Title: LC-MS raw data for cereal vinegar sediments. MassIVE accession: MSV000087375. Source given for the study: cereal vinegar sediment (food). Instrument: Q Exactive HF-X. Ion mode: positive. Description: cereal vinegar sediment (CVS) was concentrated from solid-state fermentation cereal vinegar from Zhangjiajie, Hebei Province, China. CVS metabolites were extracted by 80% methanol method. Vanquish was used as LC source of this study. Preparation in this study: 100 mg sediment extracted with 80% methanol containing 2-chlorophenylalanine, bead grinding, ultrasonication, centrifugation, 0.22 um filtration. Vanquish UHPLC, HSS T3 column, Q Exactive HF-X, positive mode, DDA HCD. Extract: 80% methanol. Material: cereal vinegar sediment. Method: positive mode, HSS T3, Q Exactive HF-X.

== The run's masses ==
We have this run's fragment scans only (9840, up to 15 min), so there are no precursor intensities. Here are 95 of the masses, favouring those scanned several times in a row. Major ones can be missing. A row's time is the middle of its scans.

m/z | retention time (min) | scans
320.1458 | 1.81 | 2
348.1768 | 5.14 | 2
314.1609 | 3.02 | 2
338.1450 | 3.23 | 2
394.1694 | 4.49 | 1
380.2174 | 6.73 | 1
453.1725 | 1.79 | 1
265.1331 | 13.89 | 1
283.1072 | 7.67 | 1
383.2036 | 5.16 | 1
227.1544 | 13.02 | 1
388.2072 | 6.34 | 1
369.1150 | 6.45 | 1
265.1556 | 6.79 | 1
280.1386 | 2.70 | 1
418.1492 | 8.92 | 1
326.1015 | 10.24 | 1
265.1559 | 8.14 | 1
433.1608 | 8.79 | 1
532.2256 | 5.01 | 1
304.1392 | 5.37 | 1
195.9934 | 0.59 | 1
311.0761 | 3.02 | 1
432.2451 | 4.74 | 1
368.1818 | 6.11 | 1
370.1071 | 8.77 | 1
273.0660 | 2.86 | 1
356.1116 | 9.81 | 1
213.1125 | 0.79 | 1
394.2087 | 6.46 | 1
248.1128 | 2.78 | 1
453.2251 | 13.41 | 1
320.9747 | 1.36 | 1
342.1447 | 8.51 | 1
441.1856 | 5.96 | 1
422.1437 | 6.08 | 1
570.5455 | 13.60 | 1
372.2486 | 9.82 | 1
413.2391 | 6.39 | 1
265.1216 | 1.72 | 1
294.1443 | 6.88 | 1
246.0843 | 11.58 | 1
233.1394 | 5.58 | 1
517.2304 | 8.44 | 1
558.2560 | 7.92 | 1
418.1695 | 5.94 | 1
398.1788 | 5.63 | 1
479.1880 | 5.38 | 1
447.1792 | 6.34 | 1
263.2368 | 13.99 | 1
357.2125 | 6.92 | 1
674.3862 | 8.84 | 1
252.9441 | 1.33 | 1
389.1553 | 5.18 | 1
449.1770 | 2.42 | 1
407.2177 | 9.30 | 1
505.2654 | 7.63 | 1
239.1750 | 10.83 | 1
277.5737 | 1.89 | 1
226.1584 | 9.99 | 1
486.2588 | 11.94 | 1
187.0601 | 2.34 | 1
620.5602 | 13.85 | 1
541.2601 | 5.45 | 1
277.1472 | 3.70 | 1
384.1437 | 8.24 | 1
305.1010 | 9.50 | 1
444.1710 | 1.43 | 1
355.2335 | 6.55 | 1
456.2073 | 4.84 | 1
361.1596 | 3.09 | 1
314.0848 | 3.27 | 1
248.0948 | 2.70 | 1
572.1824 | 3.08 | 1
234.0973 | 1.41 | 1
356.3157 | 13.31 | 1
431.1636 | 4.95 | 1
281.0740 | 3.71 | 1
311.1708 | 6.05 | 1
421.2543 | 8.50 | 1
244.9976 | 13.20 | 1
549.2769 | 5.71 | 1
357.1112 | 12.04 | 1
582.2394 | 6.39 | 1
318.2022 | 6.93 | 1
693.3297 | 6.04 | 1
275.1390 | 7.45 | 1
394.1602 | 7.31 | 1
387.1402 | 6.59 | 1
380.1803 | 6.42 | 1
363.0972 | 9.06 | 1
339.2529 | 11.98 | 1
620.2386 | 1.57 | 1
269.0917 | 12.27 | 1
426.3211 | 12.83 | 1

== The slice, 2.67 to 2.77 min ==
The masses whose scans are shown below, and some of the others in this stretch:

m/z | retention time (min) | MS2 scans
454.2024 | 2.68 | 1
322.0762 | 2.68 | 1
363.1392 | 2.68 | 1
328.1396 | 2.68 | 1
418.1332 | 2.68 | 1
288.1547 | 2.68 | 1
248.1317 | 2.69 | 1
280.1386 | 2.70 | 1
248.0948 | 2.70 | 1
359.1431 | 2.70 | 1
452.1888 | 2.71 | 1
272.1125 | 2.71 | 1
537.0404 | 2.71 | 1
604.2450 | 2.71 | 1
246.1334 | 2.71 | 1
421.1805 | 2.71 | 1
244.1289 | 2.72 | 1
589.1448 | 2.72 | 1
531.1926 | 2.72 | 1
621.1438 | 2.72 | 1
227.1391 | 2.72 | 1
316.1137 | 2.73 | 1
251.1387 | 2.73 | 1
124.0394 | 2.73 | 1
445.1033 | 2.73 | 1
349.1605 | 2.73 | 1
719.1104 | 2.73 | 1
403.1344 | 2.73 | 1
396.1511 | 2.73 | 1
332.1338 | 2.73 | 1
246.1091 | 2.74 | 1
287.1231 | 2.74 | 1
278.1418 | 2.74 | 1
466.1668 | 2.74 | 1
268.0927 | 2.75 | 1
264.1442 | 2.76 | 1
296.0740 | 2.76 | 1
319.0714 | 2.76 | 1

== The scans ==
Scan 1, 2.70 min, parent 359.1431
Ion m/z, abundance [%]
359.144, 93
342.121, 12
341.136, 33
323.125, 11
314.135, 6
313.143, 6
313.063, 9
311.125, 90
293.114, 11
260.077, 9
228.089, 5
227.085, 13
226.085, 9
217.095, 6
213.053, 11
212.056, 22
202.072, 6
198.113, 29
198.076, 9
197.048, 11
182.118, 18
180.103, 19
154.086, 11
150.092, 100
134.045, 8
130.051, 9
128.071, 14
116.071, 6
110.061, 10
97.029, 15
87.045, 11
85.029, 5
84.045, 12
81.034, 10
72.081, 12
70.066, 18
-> Fragments with one fitting formula: 154.086 C8H12NO2+, 150.092 C9H12NO+, 130.051 C5H8NO3+, 128.071 C6H10NO2+, 116.071 C5H10NO2+, 110.061 C6H8NO+, 97.029 C5H5O2+, 87.045 C4H7O2+, 84.045 C4H6NO+, 72.081 C4H10N+, 70.066 C4H8N+. Formula: undetermined. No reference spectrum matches.

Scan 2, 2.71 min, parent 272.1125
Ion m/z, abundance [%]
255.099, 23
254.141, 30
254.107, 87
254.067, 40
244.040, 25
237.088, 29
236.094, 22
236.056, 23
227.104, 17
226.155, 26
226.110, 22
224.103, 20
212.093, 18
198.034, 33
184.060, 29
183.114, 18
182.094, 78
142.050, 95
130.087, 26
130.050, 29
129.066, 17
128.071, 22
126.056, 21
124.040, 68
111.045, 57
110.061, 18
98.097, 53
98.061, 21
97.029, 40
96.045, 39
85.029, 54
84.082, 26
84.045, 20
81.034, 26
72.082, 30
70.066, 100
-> Neutral losses: C2H4O2 to 212.093, C6H10O4 to 126.056, C6H10O5 to 110.061. Fragments with one fitting formula: 142.050 C6H8NO3+, 130.087 C6H12NO2+, 130.050 C5H8NO3+, 129.066 C5H9N2O2+, 128.071 C6H10NO2+, 126.056 C6H8NO2+, 124.040 C6H6NO2+, 111.045 C6H7O2+, 110.061 C6H8NO+, 98.097 C6H12N+, 98.061 C5H8NO+, 97.029 C5H5O2+, 96.045 C5H6NO+, 85.029 C4H5O2+, 84.082 C5H10N+, 84.045 C4H6NO+, 81.034 C5H5O+, 70.066 C4H8N+. Formula: undetermined. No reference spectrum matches.

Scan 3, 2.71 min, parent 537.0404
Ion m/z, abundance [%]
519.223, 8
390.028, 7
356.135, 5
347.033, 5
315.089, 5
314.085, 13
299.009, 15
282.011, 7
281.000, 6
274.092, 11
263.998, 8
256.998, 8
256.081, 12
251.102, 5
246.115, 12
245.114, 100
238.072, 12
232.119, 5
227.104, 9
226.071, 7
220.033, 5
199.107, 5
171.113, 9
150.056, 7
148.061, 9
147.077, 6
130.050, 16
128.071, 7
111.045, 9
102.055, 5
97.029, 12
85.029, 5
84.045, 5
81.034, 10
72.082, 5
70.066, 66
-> Fragments with one fitting formula: 171.113 C8H15N2O2+, 148.061 C5H10NO4+, 147.077 C5H11N2O3+, 130.050 C5H8NO3+, 128.071 C6H10NO2+, 111.045 C6H7O2+, 102.055 C4H8NO2+, 97.029 C5H5O2+, 84.045 C4H6NO+, 81.034 C5H5O+, 70.066 C4H8N+. Formula: undetermined. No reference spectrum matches.

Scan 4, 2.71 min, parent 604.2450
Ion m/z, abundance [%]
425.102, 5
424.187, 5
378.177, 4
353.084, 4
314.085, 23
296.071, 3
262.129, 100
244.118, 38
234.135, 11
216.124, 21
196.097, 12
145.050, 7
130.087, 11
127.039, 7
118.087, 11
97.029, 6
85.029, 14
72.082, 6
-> C23H42NO17+; most likely C23H41NO17 as [M+H]+. No structure assigned. (p = 0.95).
Peak formulas, by exact mass:
  72.082 = C4H10N+
  85.029 = C4H5O2+
  97.029 = C5H5O2+
  118.087 = C5H12NO2+
  127.039 = C6H7O3+
  130.087 = C6H12NO2+
  145.050 = C6H9O4+
  196.097 = C10H14NO3+
  216.124 = C10H18NO4+
  234.135 = C10H20NO5+
  244.118 = C11H18NO5+
  262.129 = C11H20NO6+
  378.177 = C16H28NO9+

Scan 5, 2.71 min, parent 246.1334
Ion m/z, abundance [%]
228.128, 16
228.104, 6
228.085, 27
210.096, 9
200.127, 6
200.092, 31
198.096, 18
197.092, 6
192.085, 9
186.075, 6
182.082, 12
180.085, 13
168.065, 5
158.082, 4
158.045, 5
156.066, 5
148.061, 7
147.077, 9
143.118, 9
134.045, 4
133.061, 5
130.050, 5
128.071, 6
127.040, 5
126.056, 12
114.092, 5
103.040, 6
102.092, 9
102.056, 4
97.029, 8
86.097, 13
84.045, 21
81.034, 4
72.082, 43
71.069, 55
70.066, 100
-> C11H20NO5+; most likely C11H19NO5 as [M+H]+. No structure assigned. (p = 0.78).
Peak formulas, by exact mass:
  70.066 = C4H8N+
  72.082 = C4H10N+
  81.034 = C5H5O+
  84.045 = C4H6NO+
  86.097 = C5H12N+
  97.029 = C5H5O2+
  102.056 = C4H8NO2+
  102.092 = C5H12NO+
  103.040 = C4H7O3+
  114.092 = C6H12NO+
  126.056 = C6H8NO2+
  127.040 = C6H7O3+
  128.071 = C6H10NO2+
  130.050 = C5H8NO3+
  134.045 = C4H8NO4+
  148.061 = C5H10NO4+ loss of C6H10O
  156.066 = C7H10NO3+ loss of C4H10O2
  158.045 = C6H8NO4+ loss of C5H12O
  158.082 = C7H12NO3+ loss of C4H8O2
  182.082 = C9H12NO3+
  200.092 = C9H14NO4+ loss of C2H6O

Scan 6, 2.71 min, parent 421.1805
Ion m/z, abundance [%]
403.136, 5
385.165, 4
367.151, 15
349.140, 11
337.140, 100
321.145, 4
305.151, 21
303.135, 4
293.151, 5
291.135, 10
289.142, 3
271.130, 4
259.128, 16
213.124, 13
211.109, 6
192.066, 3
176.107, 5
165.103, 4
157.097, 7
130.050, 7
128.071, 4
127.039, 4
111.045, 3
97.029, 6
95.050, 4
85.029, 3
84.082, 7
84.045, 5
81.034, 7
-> C17H29N2O10+; most likely C17H28N2O10 as [M+H]+. No structure assigned. (p = 0.83).
Peak formulas, by exact mass:
  81.034 = C5H5O+
  84.045 = C4H6NO+
  84.082 = C5H10N+
  97.029 = C5H5O2+
  128.071 = C6H10NO2+
  130.050 = C5H8NO3+
  157.097 = C7H13N2O2+
  165.103 = C9H13N2O+
  176.107 = C11H14NO+
  211.109 = C10H15N2O3+
  213.124 = C10H17N2O3+
  271.130 = C12H19N2O5+
  291.135 = C15H19N2O4+
  293.151 = C15H21N2O4+
  303.135 = C16H19N2O4+
  305.151 = C16H21N2O4+
  337.140 = C16H21N2O6+
  349.140 = C17H21N2O6+
  367.151 = C17H23N2O7+ loss of 3 H2O

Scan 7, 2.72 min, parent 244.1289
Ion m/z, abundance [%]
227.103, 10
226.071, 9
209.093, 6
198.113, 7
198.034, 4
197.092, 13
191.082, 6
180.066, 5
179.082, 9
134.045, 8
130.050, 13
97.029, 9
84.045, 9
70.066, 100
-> Best ion formula, uncertain: C10H18N3O4+. (p = 0.84).
Peak formulas, by exact mass:
  70.066 = C4H8N+
  84.045 = C4H6NO+
  97.029 = C5H5O2+
  130.050 = C5H8NO3+
  134.045 = C4H8NO4+
  179.082 = C9H11N2O2+
  180.066 = C9H10NO3+
  191.082 = C10H11N2O2+ loss of 2 H2O + NH3
  197.092 = C9H13N2O3+ loss of CH5NO
  209.093 = C10H13N2O3+ loss of H2O + NH3
  227.103 = C10H15N2O4+ loss of NH3

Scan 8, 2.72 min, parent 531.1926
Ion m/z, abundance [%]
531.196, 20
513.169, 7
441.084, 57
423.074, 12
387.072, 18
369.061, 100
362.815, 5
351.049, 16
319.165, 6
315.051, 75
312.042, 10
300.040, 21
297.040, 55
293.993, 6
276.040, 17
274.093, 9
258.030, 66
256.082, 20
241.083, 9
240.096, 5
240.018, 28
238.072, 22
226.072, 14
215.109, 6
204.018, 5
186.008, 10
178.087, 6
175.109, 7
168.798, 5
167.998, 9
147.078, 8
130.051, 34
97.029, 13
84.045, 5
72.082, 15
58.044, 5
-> Fragments with one fitting formula: 130.051 C5H8NO3+, 97.029 C5H5O2+. Formula: undetermined. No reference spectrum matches.

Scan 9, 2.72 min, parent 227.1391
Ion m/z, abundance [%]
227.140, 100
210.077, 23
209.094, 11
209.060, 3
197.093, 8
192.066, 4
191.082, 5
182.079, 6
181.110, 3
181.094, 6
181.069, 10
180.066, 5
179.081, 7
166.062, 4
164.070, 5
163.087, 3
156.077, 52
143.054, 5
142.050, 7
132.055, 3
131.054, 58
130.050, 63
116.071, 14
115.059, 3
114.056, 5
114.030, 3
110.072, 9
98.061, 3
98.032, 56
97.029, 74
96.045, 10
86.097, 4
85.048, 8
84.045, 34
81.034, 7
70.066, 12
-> Best ion formula, uncertain: C11H19N2O3+. This ion alone may not settle the call.

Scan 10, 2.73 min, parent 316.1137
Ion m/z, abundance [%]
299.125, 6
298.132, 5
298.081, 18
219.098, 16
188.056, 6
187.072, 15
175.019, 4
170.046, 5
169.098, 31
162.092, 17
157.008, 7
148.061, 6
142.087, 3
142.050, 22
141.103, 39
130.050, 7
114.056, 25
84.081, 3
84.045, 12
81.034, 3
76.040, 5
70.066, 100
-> Neutral losses: C5H7NO3 to 187.072. Ranked ion formulas (unconfirmed): C12H18N3O7+ 0.88. The first would be C12H17N3O7 as [M+H]+. Assuming C12H18N3O7+: fragment formulas: 219.098 C8H15N2O5+, 188.056 C7H10NO5+, 187.072 C7H11N2O4+, 170.046 C7H8NO4+, 169.098 C8H13N2O2+, 162.092 C10H12NO+, 148.061 C5H10NO4+, 142.050 C6H8NO3+, 141.103 C7H13N2O+, 130.050 C5H8NO3+, 114.056 C5H8NO2+, 84.045 C4H6NO+, 76.040 C2H6NO2+, 70.066 C4H8N+. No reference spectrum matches.

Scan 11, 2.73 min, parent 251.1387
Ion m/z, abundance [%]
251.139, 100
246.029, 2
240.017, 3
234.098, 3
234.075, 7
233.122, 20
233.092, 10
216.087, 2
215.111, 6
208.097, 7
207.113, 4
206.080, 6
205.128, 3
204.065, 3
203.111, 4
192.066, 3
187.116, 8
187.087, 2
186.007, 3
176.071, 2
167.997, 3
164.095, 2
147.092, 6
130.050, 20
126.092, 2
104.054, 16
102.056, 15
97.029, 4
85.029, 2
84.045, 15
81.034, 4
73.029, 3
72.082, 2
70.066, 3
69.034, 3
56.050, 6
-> Neutral losses: C3H9N to 192.066. Fragments with one fitting formula: 130.050 C5H8NO3+, 126.092 C7H12NO+, 102.056 C4H8NO2+, 97.029 C5H5O2+, 84.045 C4H6NO+, 81.034 C5H5O+, 73.029 C3H5O2+, 72.082 C4H10N+, 70.066 C4H8N+, 69.034 C4H5O+. Formula: undetermined. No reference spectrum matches.

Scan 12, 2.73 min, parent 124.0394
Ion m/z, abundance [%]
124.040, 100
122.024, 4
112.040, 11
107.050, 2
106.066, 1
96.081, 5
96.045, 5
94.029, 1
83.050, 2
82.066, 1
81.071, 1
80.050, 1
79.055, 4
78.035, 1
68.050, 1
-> C6H6NO2+; most likely C6H5NO2 as [M+H]+. No structure assigned. A better scan would help confirm this. (p = 0.73).
Peak formulas, by exact mass:
  68.050 = C4H6N+ loss of C2O2
  78.035 = C5H4N+ loss of CH2O2
  80.050 = C5H6N+ loss of CO2
  94.029 = C5H4NO+ loss of CH2O
  96.045 = C5H6NO+ loss of CO
  124.040 = precursor

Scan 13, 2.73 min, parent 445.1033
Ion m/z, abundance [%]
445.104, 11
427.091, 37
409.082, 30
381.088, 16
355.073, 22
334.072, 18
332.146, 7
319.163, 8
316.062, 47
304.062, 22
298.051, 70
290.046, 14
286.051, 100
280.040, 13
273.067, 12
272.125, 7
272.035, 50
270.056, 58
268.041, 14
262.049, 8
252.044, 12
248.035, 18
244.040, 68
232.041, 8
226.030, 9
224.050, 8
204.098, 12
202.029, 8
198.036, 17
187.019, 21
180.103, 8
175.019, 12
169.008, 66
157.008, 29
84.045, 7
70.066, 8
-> Neutral losses: C5H7NO3 to 316.062. Fragments with one fitting formula: 84.045 C4H6NO+, 70.066 C4H8N+. Formula: undetermined. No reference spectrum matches.

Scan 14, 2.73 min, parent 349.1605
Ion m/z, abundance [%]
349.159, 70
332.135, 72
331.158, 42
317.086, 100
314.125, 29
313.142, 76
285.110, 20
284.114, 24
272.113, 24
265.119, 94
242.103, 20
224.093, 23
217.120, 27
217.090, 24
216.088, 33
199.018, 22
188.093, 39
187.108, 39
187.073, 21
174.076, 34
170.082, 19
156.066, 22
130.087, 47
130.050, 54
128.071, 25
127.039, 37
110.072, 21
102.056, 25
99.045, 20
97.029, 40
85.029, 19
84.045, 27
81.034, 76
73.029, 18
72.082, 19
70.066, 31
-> C14H25N2O8+; most likely C14H24N2O8 as [M+H]+. No structure assigned. (p = 0.85).
Peak formulas, by exact mass:
  70.066 = C4H8N+
  72.082 = C4H10N+
  73.029 = C3H5O2+
  81.034 = C5H5O+
  84.045 = C4H6NO+
  85.029 = C4H5O2+
  97.029 = C5H5O2+
  99.045 = C5H7O2+
  102.056 = C4H8NO2+
  127.039 = C6H7O3+
  128.071 = C6H10NO2+
  130.050 = C5H8NO3+
  130.087 = C6H12NO2+
  156.066 = C7H10NO3+
  170.082 = C8H12NO3+
  174.076 = C7H12NO4+
  187.073 = C7H11N2O4+
  187.108 = C8H15N2O3+
  188.093 = C8H14NO4+
  216.088 = C9H14NO5+
  224.093 = C11H14NO4+
  242.103 = C11H16NO5+
  265.119 = C13H17N2O4+
  272.113 = C12H18NO6+ loss of C2H7NO2
  284.114 = C13H18NO6+
  285.110 = C12H17N2O6+
  314.125 = C14H20NO7+ loss of H2O + NH3
  332.135 = C14H22NO8+ loss of NH3
  349.159 = precursor

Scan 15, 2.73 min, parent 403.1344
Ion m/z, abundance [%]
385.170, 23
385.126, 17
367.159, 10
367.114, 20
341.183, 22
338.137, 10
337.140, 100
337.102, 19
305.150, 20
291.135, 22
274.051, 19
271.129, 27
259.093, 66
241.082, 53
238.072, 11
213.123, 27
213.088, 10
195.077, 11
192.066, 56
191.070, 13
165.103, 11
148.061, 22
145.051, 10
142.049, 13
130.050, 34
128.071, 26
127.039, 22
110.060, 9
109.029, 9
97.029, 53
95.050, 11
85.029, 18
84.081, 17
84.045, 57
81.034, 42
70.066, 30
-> C16H23N2O10+ fits the precursor's mass; [M+H]+ of C16H22N2O10. Structure not assigned.
Peak formulas, by exact mass:
  70.066 = C4H8N+
  81.034 = C5H5O+
  84.045 = C4H6NO+
  84.081 = C5H10N+
  85.029 = C4H5O2+
  95.050 = C6H7O+
  97.029 = C5H5O2+
  109.029 = C6H5O2+
  110.060 = C6H8NO+
  127.039 = C6H7O3+
  128.071 = C6H10NO2+
  130.050 = C5H8NO3+
  145.051 = C6H9O4+
  148.061 = C5H10NO4+
  165.103 = C9H13N2O+
  192.066 = C10H10NO3+
  195.077 = C9H11N2O3+
  213.088 = C9H13N2O4+
  238.072 = C11H12NO5+
  241.082 = C10H13N2O5+
  259.093 = C10H15N2O6+
  271.129 = C12H19N2O5+
  291.135 = C15H19N2O4+
  337.102 = C12H19NO10+•
  367.114 = C16H19N2O8+ loss of 2 H2O
  385.126 = C16H21N2O9+ loss of H2O

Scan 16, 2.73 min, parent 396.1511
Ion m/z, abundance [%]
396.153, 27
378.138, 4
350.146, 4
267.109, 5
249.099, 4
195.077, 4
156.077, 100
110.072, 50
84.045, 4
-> Tentatively NC(CCC(=O)O)C(=O)NC(CCC(=O)O)C(=O)NC(Cc1cnc[nH]1)C(=O)O or a related isomer (C16H23N5O8, [M+H-H2O]+). (p = 0.52). Likely class: Polypeptides.
Peak formulas, by exact mass:
  84.045 = C4H6NO+
  110.072 = C5H8N3+
  156.077 = C6H10N3O2+
  267.109 = C11H15N4O4+
  396.153 = precursor

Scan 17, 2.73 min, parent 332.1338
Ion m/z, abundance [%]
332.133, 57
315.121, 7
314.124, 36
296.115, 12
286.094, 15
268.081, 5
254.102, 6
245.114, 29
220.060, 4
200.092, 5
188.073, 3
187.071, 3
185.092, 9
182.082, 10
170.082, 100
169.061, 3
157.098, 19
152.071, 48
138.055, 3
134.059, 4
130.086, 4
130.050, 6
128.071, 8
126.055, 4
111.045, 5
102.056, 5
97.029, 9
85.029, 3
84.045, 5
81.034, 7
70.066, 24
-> Neutral losses: H2O to 314.124, C2H6O to 286.094, C6H10O5 to 170.082, C6H12O6 to 152.071. Fragments with one fitting formula: 170.082 C8H12NO3+, 157.098 C7H13N2O2+, 152.071 C8H10NO2+, 130.050 C5H8NO3+, 128.071 C6H10NO2+, 97.029 C5H5O2+, 81.034 C5H5O+, 70.066 C4H8N+. Formula: undetermined. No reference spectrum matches.

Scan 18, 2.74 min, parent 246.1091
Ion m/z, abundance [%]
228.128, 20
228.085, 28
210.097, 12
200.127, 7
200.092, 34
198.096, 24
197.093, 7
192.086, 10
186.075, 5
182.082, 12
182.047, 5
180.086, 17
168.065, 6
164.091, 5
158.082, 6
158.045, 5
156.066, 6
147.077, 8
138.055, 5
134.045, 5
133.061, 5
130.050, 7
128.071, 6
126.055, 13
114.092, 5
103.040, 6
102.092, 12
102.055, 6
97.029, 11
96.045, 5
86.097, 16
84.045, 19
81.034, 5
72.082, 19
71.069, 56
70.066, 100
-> Fragments with one fitting formula: 158.082 C7H12NO3+, 158.045 C6H8NO4+, 156.066 C7H10NO3+, 147.077 C5H11N2O3+, 138.055 C7H8NO2+, 130.050 C5H8NO3+, 128.071 C6H10NO2+, 126.055 C6H8NO2+, 114.092 C6H12NO+, 103.040 C4H7O3+, 102.092 C5H12NO+, 102.055 C4H8NO2+, 97.029 C5H5O2+, 86.097 C5H12N+, 84.045 C4H6NO+, 72.082 C4H10N+, 70.066 C4H8N+. Formula: undetermined. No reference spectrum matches.

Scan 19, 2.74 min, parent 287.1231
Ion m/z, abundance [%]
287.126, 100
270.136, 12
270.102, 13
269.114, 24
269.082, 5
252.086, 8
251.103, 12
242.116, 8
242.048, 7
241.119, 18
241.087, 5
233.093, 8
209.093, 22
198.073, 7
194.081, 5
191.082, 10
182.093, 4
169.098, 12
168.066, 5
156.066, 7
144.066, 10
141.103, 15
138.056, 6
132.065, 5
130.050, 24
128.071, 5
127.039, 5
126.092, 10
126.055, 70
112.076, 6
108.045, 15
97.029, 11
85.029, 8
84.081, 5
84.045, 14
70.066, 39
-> Neutral losses: H2O to 269.114, 2 H2O to 251.103, CH2O2 to 241.119, C8H13NO5 to 84.045. Ranked ion formulas (unconfirmed): C12H19N2O6+ 0.82. The first would be C12H18N2O6 as [M+H]+. Assuming C12H19N2O6+: peaks explained: 269.114 C12H17N2O5+, 251.103 C12H15N2O4+, 241.119 C11H17N2O4+, 233.093 C12H13N2O3+, 209.093 C10H13N2O3+, 194.081 C10H12NO3+, 191.082 C10H11N2O2+, 169.098 C8H13N2O2+, 168.066 C8H10NO3+, 156.066 C7H10NO3+, 144.066 C6H10NO3+, 141.103 C7H13N2O+, 138.056 C7H8NO2+, 132.065 C5H10NO3+, 130.050 C5H8NO3+, 128.071 C6H10NO2+, 127.039 C6H7O3+, 126.092 C7H12NO+, 126.055 C6H8NO2+, 112.076 C6H10NO+, 108.045 C6H6NO+, 97.029 C5H5O2+, 85.029 C4H5O2+, 84.081 C5H10N+, 84.045 C4H6NO+, 70.066 C4H8N+. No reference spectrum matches.

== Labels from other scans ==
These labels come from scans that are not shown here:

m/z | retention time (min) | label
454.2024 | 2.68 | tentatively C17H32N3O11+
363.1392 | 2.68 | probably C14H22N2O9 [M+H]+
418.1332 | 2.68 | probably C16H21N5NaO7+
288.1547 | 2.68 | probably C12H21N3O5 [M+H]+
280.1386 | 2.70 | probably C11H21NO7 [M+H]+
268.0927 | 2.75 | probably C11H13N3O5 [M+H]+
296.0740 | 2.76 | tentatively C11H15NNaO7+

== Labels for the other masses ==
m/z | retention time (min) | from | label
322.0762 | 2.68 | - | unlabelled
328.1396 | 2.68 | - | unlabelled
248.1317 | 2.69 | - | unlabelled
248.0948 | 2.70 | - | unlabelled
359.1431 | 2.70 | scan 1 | unlabelled
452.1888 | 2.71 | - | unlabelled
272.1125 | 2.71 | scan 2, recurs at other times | unlabelled (perhaps background, or a peak's tail)
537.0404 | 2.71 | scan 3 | unlabelled
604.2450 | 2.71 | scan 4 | probably C23H41NO17 [M+H]+
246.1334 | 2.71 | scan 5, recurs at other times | probably C11H19NO5 [M+H]+ (perhaps background, or a peak's tail)
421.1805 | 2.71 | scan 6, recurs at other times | probably C17H28N2O10 [M+H]+ (perhaps background, or a peak's tail)
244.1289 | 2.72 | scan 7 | tentatively C10H18N3O4+
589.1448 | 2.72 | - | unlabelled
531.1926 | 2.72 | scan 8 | unlabelled
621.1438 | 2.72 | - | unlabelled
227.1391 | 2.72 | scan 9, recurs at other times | tentatively C11H19N2O3+ (perhaps background, or a peak's tail)
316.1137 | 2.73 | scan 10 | unlabelled
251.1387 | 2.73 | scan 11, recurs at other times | unlabelled (perhaps background, or a peak's tail)
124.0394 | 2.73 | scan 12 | probably C6H5NO2 [M+H]+
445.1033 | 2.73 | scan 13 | unlabelled
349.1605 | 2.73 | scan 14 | probably C14H24N2O8 [M+H]+
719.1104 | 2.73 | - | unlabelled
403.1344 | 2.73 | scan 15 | probably C16H22N2O10 [M+H]+
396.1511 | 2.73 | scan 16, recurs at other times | tentatively NC(CCC(=O)O)C(=O)NC(CCC(=O)O)C(=O)NC(Cc1cnc[nH]1)C(=O)O or an isomer, C16H23N5O8 [M+H-H2O]+ (perhaps background, or a peak's tail)
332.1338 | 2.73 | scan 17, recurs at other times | unlabelled (perhaps background, or a peak's tail)
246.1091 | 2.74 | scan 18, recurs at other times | unlabelled (perhaps background, or a peak's tail)
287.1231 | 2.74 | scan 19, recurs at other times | unlabelled (perhaps background, or a peak's tail)
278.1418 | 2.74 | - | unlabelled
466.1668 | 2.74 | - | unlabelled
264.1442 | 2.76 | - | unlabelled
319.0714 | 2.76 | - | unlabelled